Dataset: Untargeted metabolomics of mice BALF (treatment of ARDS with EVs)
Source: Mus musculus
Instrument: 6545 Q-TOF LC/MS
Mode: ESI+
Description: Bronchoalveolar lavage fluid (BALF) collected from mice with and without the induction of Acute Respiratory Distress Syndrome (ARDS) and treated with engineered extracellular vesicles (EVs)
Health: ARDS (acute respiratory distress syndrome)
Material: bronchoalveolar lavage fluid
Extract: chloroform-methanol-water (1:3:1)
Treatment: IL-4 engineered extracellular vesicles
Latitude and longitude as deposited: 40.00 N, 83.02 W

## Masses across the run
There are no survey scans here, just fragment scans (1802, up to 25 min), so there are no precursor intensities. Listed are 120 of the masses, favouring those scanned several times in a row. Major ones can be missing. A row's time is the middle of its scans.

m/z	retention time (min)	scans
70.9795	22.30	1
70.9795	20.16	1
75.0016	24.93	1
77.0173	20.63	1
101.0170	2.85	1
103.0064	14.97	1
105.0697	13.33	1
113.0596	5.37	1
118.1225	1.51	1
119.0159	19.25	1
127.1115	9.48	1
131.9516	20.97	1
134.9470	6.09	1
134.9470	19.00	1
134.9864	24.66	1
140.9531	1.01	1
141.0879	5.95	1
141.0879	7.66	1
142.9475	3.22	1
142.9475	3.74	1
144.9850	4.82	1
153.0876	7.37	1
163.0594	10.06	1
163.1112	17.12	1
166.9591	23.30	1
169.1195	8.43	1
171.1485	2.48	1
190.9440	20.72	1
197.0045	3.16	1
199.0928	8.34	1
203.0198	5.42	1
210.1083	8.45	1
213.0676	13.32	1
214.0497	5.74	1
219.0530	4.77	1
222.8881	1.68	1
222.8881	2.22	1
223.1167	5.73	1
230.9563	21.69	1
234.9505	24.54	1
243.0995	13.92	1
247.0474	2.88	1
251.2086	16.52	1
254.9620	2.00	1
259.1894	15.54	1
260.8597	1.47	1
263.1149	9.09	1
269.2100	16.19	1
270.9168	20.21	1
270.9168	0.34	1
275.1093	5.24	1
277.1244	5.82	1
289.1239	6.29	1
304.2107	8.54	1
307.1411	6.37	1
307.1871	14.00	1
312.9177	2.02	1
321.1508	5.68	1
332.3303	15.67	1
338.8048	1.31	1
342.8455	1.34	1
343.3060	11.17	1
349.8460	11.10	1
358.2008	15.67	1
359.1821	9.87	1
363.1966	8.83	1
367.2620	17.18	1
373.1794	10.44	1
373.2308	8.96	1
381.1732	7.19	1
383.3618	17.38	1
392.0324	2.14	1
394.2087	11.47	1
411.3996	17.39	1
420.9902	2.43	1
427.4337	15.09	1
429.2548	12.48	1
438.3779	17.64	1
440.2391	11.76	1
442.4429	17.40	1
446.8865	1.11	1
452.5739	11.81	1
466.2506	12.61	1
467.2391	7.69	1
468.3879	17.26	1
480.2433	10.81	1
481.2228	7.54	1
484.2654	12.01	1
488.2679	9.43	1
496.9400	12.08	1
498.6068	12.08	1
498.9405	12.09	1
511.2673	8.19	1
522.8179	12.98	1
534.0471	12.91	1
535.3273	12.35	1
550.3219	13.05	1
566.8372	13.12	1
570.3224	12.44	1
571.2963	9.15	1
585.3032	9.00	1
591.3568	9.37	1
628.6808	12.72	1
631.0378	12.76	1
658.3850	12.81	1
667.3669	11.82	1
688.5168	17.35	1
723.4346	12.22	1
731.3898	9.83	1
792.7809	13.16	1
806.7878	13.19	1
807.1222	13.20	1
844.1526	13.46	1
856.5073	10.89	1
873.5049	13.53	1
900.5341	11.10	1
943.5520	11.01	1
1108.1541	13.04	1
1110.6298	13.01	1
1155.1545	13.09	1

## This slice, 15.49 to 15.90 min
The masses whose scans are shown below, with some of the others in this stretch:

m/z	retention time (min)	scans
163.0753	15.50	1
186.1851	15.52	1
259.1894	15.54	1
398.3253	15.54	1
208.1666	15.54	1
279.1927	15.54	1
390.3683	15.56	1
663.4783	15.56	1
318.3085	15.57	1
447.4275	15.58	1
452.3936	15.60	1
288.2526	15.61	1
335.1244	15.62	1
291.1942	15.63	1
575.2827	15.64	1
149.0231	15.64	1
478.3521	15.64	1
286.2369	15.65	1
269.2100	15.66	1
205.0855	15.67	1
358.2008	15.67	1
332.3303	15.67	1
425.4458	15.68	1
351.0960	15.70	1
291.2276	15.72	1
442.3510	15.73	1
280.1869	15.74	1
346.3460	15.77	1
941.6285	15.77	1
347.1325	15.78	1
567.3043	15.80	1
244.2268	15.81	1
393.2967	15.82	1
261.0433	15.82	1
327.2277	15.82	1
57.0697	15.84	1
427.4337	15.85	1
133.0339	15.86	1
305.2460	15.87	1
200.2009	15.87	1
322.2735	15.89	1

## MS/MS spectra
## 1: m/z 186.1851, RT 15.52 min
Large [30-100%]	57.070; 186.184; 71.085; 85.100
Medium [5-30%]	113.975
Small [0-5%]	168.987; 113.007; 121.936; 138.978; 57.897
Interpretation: Ion formula C11H24NO+; adduct and structure open. (p = 1.00).
Annotated peaks: m/z 186.184 C11H24NO+ (precursor); m/z 85.100 C6H13+; m/z 71.085 C5H11+; m/z 57.070 C4H9+

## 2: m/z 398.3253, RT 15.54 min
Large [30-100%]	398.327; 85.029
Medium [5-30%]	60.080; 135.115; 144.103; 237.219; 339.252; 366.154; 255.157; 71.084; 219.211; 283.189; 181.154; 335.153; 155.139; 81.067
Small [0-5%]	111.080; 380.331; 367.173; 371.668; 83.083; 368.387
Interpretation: Fragments are those of a acylcarnitine. Mass fits CAR 16:1, C23H43NO4, as [M+H]+.
Annotated peaks: m/z 398.327 C23H44NO4+ (precursor); m/z 339.252 C20H35O4+; m/z 283.189 C16H27O4+; m/z 255.157 C14H23O4+; m/z 237.219 C16H29O+; m/z 219.211 C16H27+; m/z 111.080 C7H11O+; m/z 71.084 C5H11+; m/z 60.080 C3H10N+

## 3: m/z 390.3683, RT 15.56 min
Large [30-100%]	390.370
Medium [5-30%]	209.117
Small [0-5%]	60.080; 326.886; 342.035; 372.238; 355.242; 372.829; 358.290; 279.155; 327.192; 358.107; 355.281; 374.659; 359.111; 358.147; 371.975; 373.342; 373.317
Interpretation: Precursor loses NH3 to 373.342. Formula: undetermined. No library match.

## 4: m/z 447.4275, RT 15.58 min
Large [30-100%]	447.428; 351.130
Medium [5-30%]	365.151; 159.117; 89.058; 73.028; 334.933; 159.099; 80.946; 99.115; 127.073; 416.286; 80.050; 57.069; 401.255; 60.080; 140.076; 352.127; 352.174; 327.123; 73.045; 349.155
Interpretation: Formula: undetermined. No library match.

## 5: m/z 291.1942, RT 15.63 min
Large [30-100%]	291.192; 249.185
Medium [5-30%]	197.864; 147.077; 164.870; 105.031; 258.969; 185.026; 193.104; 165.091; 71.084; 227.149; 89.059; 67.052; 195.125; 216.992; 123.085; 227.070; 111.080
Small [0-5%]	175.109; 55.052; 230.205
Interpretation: Ion formula probably C18H27O3+.

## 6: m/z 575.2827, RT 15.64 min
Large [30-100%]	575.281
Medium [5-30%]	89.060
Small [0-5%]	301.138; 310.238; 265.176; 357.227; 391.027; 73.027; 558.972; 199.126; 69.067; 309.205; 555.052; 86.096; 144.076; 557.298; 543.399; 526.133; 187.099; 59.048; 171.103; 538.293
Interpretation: Formula: undetermined. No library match.

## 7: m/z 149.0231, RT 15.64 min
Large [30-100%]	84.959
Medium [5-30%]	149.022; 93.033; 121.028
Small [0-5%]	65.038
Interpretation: Ion formula probably C8H5O3+. Some main peaks are unassigned, so the spectrum may be mixed.

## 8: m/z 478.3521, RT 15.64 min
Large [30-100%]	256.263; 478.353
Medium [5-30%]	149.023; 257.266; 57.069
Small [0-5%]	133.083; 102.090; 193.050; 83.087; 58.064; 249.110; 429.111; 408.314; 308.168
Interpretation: Candidate ion formulas, none certain: C28H48NO5+ 0.64. Top candidate: [M+H]+ of C28H47NO5. Assuming C28H48NO5+: peaks explained: 256.263 C16H34NO+, 149.023 C8H5O3+, 57.069 C4H9+. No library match.

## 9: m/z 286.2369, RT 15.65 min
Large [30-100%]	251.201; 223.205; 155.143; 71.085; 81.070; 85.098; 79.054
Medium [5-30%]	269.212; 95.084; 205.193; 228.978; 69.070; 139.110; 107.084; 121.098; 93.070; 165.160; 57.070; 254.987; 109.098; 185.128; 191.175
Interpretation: C16H32NO3+; most likely C16H28O3 as [M+NH4]+. No structure assigned. (p = 0.91).
Annotated peaks: m/z 223.205 C15H27O+; m/z 155.143 C10H19O+; m/z 107.084 C8H11+; m/z 95.084 C7H11+; m/z 93.070 C7H9+; m/z 81.070 C6H9+; m/z 79.054 C6H7+; m/z 71.085 C5H11+; m/z 69.070 C5H9+; m/z 57.070 C4H9+

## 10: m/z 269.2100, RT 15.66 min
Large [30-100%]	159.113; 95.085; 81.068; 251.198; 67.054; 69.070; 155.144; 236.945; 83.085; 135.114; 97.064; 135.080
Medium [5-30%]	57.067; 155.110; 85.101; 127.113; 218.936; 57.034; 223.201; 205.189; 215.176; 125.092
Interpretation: Appears at about the same time as scan 9, and together they fit one molecule, C16H28O3, as [M+NH4]+ there and [M+H]+ here. That would make the ion C16H29O3+.

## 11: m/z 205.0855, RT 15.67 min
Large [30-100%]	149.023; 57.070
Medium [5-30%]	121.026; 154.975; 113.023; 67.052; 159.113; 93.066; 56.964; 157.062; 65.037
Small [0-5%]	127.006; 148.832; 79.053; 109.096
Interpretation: C12H13O3+; most likely C12H12O3 as [M+H]+. No structure assigned. (p = 0.79). Class: Benzene and substituted derivatives.
Annotated peaks: m/z 149.023 C8H5O3+; m/z 113.023 C5H5O3+; m/z 65.037 C5H5+; m/z 57.070 C4H9+
Ranked candidates for C12H14O4 [M+H-H2O]+: Monobutyl phthalate, CCCCOC(=O)c1ccccc1C(=O)O, p=0.13; not listed, p=0.87

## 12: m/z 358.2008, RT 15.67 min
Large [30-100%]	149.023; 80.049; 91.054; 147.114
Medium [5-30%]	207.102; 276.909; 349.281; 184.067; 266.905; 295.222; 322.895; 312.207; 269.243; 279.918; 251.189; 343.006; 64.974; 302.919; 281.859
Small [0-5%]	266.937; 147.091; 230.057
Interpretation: Ion formula probably C21H28NO4+. (p = 0.79).
Annotated peaks: m/z 149.023 C8H5O3+; m/z 91.054 C7H7+; m/z 80.049 C5H6N+

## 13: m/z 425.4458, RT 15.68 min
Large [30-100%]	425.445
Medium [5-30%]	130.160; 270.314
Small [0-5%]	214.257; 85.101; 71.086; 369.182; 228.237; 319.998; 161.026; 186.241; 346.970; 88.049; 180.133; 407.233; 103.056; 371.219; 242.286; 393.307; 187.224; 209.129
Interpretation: Ion formula probably C27H57N2O+. A better scan would help confirm this.

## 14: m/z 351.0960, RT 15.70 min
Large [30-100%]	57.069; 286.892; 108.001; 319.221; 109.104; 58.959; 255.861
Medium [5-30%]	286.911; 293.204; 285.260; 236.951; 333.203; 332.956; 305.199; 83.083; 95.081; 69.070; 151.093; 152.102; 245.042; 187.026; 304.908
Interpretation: Formula: undetermined. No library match.

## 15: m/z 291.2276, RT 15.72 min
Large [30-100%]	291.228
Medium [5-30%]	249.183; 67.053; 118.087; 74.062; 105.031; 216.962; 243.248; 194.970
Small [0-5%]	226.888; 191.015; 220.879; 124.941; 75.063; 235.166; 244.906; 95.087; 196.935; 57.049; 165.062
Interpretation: Ion formula probably C17H32NaO2+. Another ion of the same compound would help confirm this.

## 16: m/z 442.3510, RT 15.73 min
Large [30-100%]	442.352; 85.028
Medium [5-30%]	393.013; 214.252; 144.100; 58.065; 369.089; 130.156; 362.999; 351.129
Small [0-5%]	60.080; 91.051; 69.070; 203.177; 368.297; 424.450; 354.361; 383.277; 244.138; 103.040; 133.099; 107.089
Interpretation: Fragments are those of a acylcarnitine. Mass fits CAR 18:1;O, C25H47NO5, as [M+H]+.
Annotated peaks: m/z 442.352 C25H48NO5+ (precursor); m/z 383.277 C22H39O5+; m/z 214.252 C14H32N+; m/z 203.177 C15H23+; m/z 144.100 C7H14NO2+; m/z 85.028 C4H5O2+; m/z 69.070 C5H9+; m/z 60.080 C3H10N+; m/z 58.065 C3H8N+

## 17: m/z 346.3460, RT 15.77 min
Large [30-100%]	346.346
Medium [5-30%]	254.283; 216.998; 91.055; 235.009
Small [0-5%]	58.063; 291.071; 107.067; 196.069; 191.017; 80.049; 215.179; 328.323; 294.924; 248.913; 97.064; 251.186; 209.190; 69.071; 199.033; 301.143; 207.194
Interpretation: Ion formula C24H44N+; adduct and structure open. (p = 0.93). Class: Benzene and substituted derivatives. A better scan would help confirm this.
Annotated peaks: m/z 346.346 C24H44N+ (precursor); m/z 254.283 C17H36N+; m/z 91.055 C7H7+; m/z 80.049 C5H6N+
Ranked candidates for C24H44N [M]+: benzyl-dimethyl-pentadecylazanium, CCCCCCCCCCCCCCC[N+](C)(C)Cc1ccccc1, p=0.30; benzyl-methyl-dioctylazanium, CCCCCCCC[N+](C)(CCCCCCCC)Cc1ccccc1, p=0.08; benzyl-ethyl-methyl-tetradecylazanium, CCCCCCCCCCCCCC[N+](C)(CC)Cc1ccccc1, p=0.03; not listed, p=0.59

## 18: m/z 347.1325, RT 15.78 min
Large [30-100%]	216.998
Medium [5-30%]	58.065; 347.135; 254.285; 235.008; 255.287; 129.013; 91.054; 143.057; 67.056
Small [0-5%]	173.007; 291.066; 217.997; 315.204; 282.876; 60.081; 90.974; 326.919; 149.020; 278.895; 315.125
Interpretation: Formula: undetermined. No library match.

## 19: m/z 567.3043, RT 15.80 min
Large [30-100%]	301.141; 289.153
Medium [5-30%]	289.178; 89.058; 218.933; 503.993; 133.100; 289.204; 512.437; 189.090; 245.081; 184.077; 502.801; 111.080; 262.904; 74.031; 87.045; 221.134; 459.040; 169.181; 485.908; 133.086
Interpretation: Formula: undetermined. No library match.

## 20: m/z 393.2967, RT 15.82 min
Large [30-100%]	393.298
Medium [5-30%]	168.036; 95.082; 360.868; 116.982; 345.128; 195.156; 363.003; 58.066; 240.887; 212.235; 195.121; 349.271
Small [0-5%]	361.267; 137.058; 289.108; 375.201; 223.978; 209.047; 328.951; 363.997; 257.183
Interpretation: Ion formula probably C22H42NaO4+. Another ion of the same compound would help confirm this.

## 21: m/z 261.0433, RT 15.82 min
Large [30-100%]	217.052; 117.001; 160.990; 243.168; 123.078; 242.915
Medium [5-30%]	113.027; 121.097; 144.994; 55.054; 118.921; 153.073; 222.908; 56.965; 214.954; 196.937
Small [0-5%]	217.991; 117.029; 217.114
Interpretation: Likely calcium adduct ion: CaC12H13O4+. A better scan would help confirm this. (p = 0.77)

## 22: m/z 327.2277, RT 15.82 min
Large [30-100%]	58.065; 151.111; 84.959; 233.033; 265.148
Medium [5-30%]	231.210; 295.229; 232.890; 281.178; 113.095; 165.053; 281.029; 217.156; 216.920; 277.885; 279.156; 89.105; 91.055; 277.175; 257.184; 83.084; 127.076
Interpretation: Formula: undetermined. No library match.

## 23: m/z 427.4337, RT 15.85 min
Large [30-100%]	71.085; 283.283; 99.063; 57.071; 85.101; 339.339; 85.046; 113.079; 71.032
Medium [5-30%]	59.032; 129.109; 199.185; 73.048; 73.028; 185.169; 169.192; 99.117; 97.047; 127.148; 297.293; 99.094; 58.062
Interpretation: Formula: undetermined. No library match.

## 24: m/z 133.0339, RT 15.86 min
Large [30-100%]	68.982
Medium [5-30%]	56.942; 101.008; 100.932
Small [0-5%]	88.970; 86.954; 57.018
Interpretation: Likely magnesium adduct ion: MgC3H9O4+. (p = 0.74)

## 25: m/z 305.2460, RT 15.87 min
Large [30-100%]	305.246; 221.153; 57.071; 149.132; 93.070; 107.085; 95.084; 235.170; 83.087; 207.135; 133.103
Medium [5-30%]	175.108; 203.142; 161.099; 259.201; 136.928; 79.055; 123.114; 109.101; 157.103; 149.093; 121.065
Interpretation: Ion formula C20H33O2+; adduct and structure open.

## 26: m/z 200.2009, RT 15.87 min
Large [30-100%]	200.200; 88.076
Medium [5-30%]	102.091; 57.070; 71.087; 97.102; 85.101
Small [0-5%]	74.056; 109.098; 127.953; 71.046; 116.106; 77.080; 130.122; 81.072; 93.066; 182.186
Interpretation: [M+H]+ of C12H25NO; probably Dodecanamide, CCCCCCCCCCCC(N)=O or a near isomer. (p = 0.78). Class: Fatty Acyls.
Annotated peaks: m/z 200.200 C12H26NO+ (precursor); m/z 130.122 C7H16NO+; m/z 116.106 C6H14NO+; m/z 102.091 C5H12NO+; m/z 97.102 C7H13+; m/z 88.076 C4H10NO+; m/z 85.101 C6H13+; m/z 57.070 C4H9+

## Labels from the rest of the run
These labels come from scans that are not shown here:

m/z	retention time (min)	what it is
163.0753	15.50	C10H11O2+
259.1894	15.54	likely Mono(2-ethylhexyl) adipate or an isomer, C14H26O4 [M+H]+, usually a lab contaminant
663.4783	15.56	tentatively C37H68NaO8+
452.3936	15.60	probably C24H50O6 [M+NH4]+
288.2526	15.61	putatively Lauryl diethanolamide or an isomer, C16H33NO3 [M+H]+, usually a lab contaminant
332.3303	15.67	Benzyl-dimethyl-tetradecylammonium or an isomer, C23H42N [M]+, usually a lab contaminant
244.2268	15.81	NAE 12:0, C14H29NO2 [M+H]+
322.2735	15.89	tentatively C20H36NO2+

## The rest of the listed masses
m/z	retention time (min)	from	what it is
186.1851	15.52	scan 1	C11H24NO+
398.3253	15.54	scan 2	CAR 16:1, C23H43NO4 [M+H]+
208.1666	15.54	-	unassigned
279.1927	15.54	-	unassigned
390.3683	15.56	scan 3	unassigned
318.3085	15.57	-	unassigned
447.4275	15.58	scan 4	unassigned
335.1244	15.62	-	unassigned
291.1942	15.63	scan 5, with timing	tentatively C18H27O3+, though it may just be [M+Na]+ of the molecule that gives 286.2369 (C16H28O3)
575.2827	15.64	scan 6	unassigned
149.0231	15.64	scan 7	tentatively C8H5O3+ (the spectrum may be mixed)
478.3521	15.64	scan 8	unassigned
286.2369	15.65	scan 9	probably C16H28O3 [M+NH4]+
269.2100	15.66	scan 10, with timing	probably [M+H]+ of the molecule that gives 286.2369 (C16H28O3)
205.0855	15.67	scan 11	probably C12H12O3 [M+H]+
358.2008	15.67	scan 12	tentatively C21H28NO4+
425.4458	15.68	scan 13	tentatively C27H57N2O+
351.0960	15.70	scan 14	unassigned
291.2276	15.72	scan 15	tentatively C17H32NaO2+
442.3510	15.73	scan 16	CAR 18:1;O, C25H47NO5 [M+H]+
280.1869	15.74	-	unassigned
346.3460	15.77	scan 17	probably C24H44N+
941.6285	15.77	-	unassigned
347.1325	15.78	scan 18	unassigned
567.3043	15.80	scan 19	unassigned
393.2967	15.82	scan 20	tentatively C22H42NaO4+
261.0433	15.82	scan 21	probably a calcium adduct ion
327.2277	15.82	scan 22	unassigned
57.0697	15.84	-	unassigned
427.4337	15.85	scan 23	unassigned
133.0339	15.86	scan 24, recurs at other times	probably a magnesium adduct ion (perhaps background, or a peak's tail)
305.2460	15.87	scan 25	probably C20H33O2+
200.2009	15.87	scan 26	likely Dodecanamide or an isomer, C12H25NO [M+H]+, usually a lab contaminant

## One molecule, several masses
- At 15.65 min, 2 masses probably come from one molecule, C16H28O3: 286.2369 [M+NH4]+ and 269.2100 [M+H]+.